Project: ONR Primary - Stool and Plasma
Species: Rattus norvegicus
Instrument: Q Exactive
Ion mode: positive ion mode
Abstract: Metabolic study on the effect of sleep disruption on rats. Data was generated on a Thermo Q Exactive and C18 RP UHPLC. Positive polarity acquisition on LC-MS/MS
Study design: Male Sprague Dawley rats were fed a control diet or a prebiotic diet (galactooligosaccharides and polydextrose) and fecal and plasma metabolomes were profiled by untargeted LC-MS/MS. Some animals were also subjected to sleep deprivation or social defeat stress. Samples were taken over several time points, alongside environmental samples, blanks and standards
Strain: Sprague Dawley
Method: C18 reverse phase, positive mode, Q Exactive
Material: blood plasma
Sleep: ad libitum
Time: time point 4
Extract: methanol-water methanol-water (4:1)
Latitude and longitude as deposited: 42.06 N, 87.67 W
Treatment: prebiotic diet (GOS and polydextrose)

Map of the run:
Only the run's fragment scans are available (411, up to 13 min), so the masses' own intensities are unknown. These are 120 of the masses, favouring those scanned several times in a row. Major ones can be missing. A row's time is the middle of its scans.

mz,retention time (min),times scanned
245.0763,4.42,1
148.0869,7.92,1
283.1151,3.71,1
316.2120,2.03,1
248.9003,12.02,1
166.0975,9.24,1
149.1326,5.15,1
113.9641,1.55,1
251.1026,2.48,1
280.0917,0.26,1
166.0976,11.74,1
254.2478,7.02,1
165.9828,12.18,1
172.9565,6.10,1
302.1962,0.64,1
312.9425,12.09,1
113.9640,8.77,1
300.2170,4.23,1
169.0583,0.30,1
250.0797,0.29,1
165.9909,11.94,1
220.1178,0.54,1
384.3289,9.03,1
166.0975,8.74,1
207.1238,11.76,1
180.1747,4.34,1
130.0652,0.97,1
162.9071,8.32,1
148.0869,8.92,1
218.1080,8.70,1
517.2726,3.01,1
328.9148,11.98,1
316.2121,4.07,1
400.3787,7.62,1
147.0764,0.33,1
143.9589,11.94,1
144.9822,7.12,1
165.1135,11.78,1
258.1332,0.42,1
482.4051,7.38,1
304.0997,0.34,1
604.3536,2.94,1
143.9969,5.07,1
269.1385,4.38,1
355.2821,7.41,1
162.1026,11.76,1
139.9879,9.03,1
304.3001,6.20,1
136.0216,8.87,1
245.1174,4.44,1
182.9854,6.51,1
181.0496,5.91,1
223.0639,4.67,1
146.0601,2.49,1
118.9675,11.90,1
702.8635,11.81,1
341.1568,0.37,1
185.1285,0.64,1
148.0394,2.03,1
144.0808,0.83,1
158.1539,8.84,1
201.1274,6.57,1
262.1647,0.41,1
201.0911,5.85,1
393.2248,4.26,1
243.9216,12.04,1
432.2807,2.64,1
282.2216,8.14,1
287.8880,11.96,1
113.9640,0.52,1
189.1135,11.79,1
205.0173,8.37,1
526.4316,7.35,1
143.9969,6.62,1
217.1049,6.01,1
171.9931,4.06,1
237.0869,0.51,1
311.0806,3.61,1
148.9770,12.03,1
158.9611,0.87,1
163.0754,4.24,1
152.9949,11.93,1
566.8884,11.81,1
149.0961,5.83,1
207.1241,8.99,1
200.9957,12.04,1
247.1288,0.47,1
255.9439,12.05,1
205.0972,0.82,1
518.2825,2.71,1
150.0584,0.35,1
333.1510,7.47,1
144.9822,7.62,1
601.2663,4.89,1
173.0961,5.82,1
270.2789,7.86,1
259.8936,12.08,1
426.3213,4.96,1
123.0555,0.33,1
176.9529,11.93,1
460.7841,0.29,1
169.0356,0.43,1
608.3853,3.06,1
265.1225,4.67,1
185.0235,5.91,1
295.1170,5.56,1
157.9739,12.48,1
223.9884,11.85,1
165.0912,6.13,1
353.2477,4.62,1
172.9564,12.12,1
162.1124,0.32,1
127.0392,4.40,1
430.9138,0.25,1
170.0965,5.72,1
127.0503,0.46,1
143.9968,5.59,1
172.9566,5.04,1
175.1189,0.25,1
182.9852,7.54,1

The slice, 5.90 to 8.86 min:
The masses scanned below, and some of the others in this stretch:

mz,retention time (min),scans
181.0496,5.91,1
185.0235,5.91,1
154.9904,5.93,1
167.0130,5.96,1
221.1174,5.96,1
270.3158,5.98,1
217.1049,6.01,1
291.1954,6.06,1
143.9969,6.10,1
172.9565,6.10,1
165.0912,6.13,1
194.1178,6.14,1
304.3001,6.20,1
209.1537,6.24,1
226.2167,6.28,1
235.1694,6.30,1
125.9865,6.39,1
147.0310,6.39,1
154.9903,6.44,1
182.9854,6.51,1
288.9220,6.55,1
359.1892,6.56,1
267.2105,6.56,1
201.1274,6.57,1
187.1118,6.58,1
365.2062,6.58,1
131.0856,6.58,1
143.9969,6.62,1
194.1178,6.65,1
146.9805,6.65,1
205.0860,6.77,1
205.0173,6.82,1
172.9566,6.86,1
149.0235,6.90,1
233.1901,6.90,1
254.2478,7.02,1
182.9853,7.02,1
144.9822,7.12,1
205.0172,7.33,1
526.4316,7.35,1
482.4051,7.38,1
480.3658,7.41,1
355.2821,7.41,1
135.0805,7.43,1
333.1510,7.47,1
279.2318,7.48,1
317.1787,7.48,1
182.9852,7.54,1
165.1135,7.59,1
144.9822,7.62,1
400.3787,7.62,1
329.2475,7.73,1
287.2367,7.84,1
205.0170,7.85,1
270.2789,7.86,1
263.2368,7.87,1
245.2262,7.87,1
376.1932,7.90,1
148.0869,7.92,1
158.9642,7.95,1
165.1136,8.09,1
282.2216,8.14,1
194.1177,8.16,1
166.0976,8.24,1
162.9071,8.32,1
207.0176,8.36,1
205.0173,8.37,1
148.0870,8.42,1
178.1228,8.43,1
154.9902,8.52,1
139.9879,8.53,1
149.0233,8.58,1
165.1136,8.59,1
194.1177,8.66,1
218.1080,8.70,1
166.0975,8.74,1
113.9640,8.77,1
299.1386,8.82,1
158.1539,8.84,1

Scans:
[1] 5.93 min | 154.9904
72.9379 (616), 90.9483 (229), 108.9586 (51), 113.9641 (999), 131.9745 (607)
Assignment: Likely inorganic or metal-containing ion. Confidence 0.80.

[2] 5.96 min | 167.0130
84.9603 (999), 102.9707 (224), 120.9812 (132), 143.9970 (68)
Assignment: Likely inorganic or metal-containing ion. Confidence 0.80.

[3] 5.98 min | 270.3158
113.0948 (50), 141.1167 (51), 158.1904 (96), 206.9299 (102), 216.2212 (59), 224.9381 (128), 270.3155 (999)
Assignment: Best ion formula, uncertain: C18H40N+. A better scan would help confirm this.

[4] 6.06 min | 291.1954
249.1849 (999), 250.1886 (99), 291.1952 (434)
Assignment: Best ion formula, uncertain: C18H27O3+. Confidence 0.87.
Assigned peaks: m/z 249.1849 C16H25O2+ loss of C2H2O; m/z 291.1952 C18H27O3+ precursor

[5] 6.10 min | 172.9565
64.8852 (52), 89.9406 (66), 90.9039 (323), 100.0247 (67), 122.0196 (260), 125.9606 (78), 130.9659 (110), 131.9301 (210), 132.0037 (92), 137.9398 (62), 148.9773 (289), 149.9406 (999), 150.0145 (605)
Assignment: Likely inorganic or metal-containing ion. Confidence 0.80.

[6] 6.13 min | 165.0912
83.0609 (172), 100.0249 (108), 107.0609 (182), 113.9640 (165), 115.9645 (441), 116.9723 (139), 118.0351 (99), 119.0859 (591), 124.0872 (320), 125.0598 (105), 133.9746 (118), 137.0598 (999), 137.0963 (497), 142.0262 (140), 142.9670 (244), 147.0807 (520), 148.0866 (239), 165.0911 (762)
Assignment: Ion C10H13O2+, likely [M+H]+ of C10H12O2; structure open. Confidence 0.80.
Assigned peaks: m/z 119.0859 C9H11+ loss of CH2O2; m/z 125.0598 C7H9O2+ loss of C3H4; m/z 137.0598 C8H9O2+ loss of C2H4; m/z 137.0963 C9H13O+ loss of CO; m/z 147.0807 C10H11O+ loss of H2O; m/z 165.0911 C10H13O2+ precursor
Possible structures for C10H12O2 [M+H]+ (probability): Thymoquinone, CC1=CC(=O)C(C(C)C)=CC1=O: 26%; 3-methyl-6-propan-2-ylcyclohexa-3,5-diene-1,2-dione, CC1=CC=C(C(C)C)C(=O)C1=O: 9%; 2-methyl-6-propan-2-ylcyclohexa-2,5-diene-1,4-dione, CC1=CC(=O)C=C(C(C)C)C1=O: 7%; 2-ethylidene-4-propan-2-ylcyclopent-4-ene-1,3-dione, CC=C1C(=O)C=C(C(C)C)C1=O: 5%; 2,6-dimethyl-2,3-dihydro-1-benzofuran-4-ol, Cc1cc(O)c2c(c1)OC(C)C2: 4%; not listed: 49%

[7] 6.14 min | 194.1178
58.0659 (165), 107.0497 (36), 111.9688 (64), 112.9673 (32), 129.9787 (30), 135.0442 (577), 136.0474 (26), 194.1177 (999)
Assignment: [M]+ of C11H16NO2; best candidate, uncertain: (4-carboxyphenyl)methyl-trimethylazanium, C[N+](C)(C)Cc1ccc(C(=O)O)cc1. Confidence 0.58.
Assigned peaks: m/z 58.0659 C3H8N+; m/z 107.0497 C7H7O+ loss of C4H9NO; m/z 135.0442 C8H7O2+ loss of C3H9N; m/z 194.1177 C11H16NO2+ precursor
Possible structures for C11H16NO2 [M]+ (probability): (4-carboxyphenyl)methyl-trimethylazanium, C[N+](C)(C)Cc1ccc(C(=O)O)cc1: 58%; (3-carboxyphenyl)methyl-trimethylazanium, C[N+](C)(C)Cc1cccc(C(=O)O)c1: 6%; not listed: 36%

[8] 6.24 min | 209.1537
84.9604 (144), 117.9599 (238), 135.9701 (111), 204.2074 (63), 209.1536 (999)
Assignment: Ion formula C13H21O2+; adduct and structure open. A better scan would help confirm this.

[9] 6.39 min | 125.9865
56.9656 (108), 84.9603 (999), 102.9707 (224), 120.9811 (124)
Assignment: Reads as calcium adduct ion (CaC3H4NO2+). Confidence 0.65.

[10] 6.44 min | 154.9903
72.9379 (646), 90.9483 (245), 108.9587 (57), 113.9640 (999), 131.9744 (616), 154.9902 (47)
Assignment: Likely inorganic or metal-containing ion. Confidence 0.80.

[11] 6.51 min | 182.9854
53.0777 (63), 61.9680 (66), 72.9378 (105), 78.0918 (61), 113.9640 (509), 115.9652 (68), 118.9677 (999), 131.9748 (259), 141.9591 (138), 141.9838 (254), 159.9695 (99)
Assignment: Likely inorganic or metal-containing ion. Confidence 0.80.

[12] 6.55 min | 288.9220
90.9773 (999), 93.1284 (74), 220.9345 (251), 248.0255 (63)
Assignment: Likely inorganic or metal-containing ion. Confidence 0.65.

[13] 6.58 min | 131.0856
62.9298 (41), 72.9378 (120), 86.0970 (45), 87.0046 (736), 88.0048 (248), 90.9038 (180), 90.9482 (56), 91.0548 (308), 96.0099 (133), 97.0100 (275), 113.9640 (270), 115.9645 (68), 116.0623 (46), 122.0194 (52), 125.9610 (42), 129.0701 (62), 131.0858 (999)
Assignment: Best ion formula, uncertain: C10H11+. Some main peaks are unassigned, so the spectrum may be mixed.

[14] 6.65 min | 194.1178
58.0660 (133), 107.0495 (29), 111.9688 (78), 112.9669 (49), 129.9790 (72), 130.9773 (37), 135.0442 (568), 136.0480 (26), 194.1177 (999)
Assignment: Ion formula C11H16NO2+; adduct and structure open. A better scan would help confirm this. Confidence 0.97.
Assigned peaks: m/z 58.0660 C3H8N+; m/z 107.0495 C7H7O+ loss of C4H9NO; m/z 135.0442 C8H7O2+ loss of C3H9N; m/z 194.1177 C11H16NO2+ precursor
Possible structures for C11H16NO2 [M]+ (probability): (4-carboxyphenyl)methyl-trimethylazanium, C[N+](C)(C)Cc1ccc(C(=O)O)cc1: 47%; not listed: 53%

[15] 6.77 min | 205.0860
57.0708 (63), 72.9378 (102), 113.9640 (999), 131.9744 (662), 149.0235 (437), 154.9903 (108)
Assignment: Ion formula C12H13O3+; adduct and structure open. A better scan would help confirm this. Some main peaks are unassigned, so the spectrum may be mixed.

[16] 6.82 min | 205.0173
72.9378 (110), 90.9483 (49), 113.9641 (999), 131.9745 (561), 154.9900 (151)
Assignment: Likely inorganic or metal-containing ion. Confidence 0.80.

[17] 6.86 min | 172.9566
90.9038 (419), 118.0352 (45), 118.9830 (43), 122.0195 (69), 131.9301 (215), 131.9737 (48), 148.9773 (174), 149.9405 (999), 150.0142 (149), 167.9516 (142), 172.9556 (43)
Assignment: Likely inorganic or metal-containing ion. Confidence 0.80.

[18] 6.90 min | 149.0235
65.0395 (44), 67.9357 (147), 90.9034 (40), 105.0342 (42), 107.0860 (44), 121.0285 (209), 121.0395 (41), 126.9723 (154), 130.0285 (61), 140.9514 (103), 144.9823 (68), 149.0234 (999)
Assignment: Ion formula C8H5O3+; adduct and structure open. A better scan would help confirm this.

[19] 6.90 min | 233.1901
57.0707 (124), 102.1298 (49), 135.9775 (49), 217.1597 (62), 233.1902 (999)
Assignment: Ion C16H25O+, likely [M+H]+ of C16H24O; structure open. Confidence 0.77.
Assigned peaks: m/z 57.0707 C4H9+; m/z 217.1597 C15H21O+ loss of CH4; m/z 233.1902 C16H25O+ precursor

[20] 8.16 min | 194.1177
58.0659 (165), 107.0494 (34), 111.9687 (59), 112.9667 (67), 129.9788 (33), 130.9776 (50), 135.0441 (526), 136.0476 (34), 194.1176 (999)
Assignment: [M]+ of C11H16NO2; best candidate, uncertain: (4-carboxyphenyl)methyl-trimethylazanium, C[N+](C)(C)Cc1ccc(C(=O)O)cc1. Confidence 0.57.
Assigned peaks: m/z 58.0659 C3H8N+; m/z 107.0494 C7H7O+ loss of C4H9NO; m/z 135.0441 C8H7O2+ loss of C3H9N; m/z 194.1176 C11H16NO2+ precursor
Possible structures for C11H16NO2 [M]+ (probability): (4-carboxyphenyl)methyl-trimethylazanium, C[N+](C)(C)Cc1ccc(C(=O)O)cc1: 57%; (3-carboxyphenyl)methyl-trimethylazanium, C[N+](C)(C)Cc1cccc(C(=O)O)c1: 6%; not listed: 37%

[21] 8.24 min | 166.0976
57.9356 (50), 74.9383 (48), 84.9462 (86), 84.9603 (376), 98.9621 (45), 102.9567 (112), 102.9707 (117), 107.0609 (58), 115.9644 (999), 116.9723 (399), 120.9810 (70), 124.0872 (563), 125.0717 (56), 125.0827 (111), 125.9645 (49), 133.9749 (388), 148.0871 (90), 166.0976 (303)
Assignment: Ion formula C8H12N3O+; adduct and structure open. A better scan would help confirm this. Some main peaks are unassigned, so the spectrum may be mixed.

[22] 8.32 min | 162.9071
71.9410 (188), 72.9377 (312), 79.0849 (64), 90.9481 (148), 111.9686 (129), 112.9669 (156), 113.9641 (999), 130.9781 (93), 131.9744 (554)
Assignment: Likely inorganic or metal-containing ion. Confidence 0.80.

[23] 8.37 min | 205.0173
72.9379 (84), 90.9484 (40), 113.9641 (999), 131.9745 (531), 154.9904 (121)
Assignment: Likely inorganic or metal-containing ion. Confidence 0.80.

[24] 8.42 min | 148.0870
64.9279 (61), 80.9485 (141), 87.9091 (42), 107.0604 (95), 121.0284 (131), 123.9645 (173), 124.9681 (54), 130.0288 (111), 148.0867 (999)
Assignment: Best ion formula, uncertain: C8H10N3+.

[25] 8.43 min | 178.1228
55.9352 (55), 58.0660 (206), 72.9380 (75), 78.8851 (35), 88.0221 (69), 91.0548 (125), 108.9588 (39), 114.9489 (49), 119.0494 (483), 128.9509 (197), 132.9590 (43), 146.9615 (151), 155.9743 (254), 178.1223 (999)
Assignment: Ion formula C11H16NO+; adduct and structure open.

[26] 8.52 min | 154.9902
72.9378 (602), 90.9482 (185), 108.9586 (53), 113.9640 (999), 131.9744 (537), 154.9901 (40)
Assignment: Likely inorganic or metal-containing ion. Confidence 0.80.

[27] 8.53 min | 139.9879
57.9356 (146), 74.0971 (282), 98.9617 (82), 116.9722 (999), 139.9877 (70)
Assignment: Likely inorganic or metal-containing ion. Confidence 0.80.

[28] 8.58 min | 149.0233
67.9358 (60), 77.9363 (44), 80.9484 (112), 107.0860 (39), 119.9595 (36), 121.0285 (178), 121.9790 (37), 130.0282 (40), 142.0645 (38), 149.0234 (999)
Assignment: Best ion formula, uncertain: C8H5O3+.

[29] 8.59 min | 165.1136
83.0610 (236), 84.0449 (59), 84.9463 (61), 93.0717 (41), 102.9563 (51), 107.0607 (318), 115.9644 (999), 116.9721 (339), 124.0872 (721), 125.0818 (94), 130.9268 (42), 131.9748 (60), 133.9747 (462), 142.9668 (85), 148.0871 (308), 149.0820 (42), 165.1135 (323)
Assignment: Best ion formula, uncertain: C8H13N4+.

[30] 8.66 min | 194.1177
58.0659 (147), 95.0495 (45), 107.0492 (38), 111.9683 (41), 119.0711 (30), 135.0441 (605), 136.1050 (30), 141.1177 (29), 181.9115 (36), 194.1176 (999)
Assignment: [M]+ of C11H16NO2; best candidate, uncertain: (4-carboxyphenyl)methyl-trimethylazanium, C[N+](C)(C)Cc1ccc(C(=O)O)cc1. Confidence 0.57.
Assigned peaks: m/z 58.0659 C3H8N+; m/z 95.0495 C6H7O+ loss of C5H9NO; m/z 107.0492 C7H7O+ loss of C4H9NO; m/z 135.0441 C8H7O2+ loss of C3H9N; m/z 194.1176 C11H16NO2+ precursor
Possible structures for C11H16NO2 [M]+ (probability): (4-carboxyphenyl)methyl-trimethylazanium, C[N+](C)(C)Cc1ccc(C(=O)O)cc1: 57%; (3-carboxyphenyl)methyl-trimethylazanium, C[N+](C)(C)Cc1cccc(C(=O)O)c1: 6%; not listed: 37%

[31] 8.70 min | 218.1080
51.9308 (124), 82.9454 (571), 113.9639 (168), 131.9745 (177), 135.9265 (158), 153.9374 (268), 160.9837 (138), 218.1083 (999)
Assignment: Likely inorganic or metal-containing ion. A better scan would help confirm this. Confidence 0.78.

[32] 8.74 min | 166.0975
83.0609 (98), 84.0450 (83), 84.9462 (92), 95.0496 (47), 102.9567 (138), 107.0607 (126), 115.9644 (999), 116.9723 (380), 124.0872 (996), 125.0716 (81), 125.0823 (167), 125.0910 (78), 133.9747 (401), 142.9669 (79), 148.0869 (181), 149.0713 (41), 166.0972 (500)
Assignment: Ion formula C8H12N3O+; adduct and structure open. A better scan would help confirm this.

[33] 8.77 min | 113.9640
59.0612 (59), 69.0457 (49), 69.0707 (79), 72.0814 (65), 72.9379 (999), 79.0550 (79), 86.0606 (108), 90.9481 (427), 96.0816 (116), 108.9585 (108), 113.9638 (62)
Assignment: Reads as iron adduct ion (FeC2H4NO+). Confidence 0.97.

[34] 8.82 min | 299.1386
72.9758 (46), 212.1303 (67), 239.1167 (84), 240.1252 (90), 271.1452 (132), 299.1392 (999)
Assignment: Best ion formula, uncertain: C17H19N2O3+. A better scan would help confirm this. Confidence 0.88.
Assigned peaks: m/z 212.1303 C14H16N2+•; m/z 240.1252 C15H16N2O+•; m/z 271.1452 C16H19N2O2+ loss of CO; m/z 299.1392 C17H19N2O3+ precursor

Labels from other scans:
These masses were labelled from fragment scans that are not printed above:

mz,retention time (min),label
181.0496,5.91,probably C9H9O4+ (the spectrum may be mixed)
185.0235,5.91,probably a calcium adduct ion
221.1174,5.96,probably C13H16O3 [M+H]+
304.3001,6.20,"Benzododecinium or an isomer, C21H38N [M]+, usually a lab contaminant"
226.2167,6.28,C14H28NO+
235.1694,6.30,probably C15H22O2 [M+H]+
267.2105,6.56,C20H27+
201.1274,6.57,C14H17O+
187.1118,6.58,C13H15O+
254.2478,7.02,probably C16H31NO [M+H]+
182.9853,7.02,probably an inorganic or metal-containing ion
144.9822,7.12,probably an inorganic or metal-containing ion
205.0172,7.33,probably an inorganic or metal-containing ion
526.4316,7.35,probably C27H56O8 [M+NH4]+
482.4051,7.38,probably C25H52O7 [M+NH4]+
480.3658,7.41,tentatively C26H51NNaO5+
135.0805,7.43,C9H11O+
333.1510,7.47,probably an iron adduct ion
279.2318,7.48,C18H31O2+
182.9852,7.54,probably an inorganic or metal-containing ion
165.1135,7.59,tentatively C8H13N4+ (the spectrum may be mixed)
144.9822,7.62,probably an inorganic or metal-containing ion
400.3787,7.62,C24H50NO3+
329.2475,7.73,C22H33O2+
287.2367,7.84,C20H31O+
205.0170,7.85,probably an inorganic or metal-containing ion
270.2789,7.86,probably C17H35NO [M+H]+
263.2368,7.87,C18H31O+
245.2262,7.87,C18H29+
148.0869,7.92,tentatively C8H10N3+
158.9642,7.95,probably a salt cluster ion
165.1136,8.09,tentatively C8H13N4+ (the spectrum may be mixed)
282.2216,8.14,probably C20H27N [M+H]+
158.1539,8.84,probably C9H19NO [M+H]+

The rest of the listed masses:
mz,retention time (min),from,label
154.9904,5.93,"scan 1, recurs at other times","probably an inorganic or metal-containing ion (perhaps background, or a peak's tail)"
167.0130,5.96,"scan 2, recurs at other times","probably an inorganic or metal-containing ion (perhaps background, or a peak's tail)"
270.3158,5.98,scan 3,tentatively C18H40N+
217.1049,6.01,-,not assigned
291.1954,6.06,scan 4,tentatively C18H27O3+
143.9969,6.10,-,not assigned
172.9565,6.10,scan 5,probably an inorganic or metal-containing ion
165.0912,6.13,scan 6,probably C10H12O2 [M+H]+
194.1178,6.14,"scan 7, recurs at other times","tentatively (4-carboxyphenyl)methyl-trimethylazanium, C11H16NO2 [M]+, usually a lab contaminant (perhaps background, or a peak's tail)"
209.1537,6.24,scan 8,probably C13H21O2+
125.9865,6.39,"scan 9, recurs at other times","probably a calcium adduct ion (perhaps background, or a peak's tail)"
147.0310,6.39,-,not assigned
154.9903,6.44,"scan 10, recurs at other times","probably an inorganic or metal-containing ion (perhaps background, or a peak's tail)"
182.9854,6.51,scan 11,probably an inorganic or metal-containing ion
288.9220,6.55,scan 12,probably an inorganic or metal-containing ion
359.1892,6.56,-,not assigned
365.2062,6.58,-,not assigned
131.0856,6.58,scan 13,tentatively C10H11+ (the spectrum may be mixed)
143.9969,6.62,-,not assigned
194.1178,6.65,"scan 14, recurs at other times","probably C11H16NO2+ (perhaps background, or a peak's tail)"
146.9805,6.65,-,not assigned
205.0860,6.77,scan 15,probably C12H13O3+ (the spectrum may be mixed)
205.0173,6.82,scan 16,probably an inorganic or metal-containing ion
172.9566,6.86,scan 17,probably an inorganic or metal-containing ion
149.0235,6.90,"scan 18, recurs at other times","probably C8H5O3+ (perhaps background, or a peak's tail)"
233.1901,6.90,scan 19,probably C16H24O [M+H]+
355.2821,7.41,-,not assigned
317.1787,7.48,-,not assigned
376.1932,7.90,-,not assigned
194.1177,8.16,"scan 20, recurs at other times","tentatively (4-carboxyphenyl)methyl-trimethylazanium, C11H16NO2 [M]+, usually a lab contaminant (perhaps background, or a peak's tail)"
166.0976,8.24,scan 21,probably C8H12N3O+ (the spectrum may be mixed)
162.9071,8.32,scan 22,probably an inorganic or metal-containing ion
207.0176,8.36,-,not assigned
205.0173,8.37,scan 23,probably an inorganic or metal-containing ion
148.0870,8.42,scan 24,tentatively C8H10N3+
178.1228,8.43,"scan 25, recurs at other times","probably C11H16NO+ (perhaps background, or a peak's tail)"
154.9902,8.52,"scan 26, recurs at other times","probably an inorganic or metal-containing ion (perhaps background, or a peak's tail)"
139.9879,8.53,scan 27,probably an inorganic or metal-containing ion
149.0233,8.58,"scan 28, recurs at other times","tentatively C8H5O3+ (perhaps background, or a peak's tail)"
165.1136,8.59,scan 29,tentatively C8H13N4+
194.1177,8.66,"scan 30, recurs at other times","tentatively (4-carboxyphenyl)methyl-trimethylazanium, C11H16NO2 [M]+, usually a lab contaminant (perhaps background, or a peak's tail)"
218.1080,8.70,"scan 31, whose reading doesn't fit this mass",not assigned
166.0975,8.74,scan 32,probably C8H12N3O+
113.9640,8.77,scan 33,probably an iron adduct ion
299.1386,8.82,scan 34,tentatively C17H19N2O3+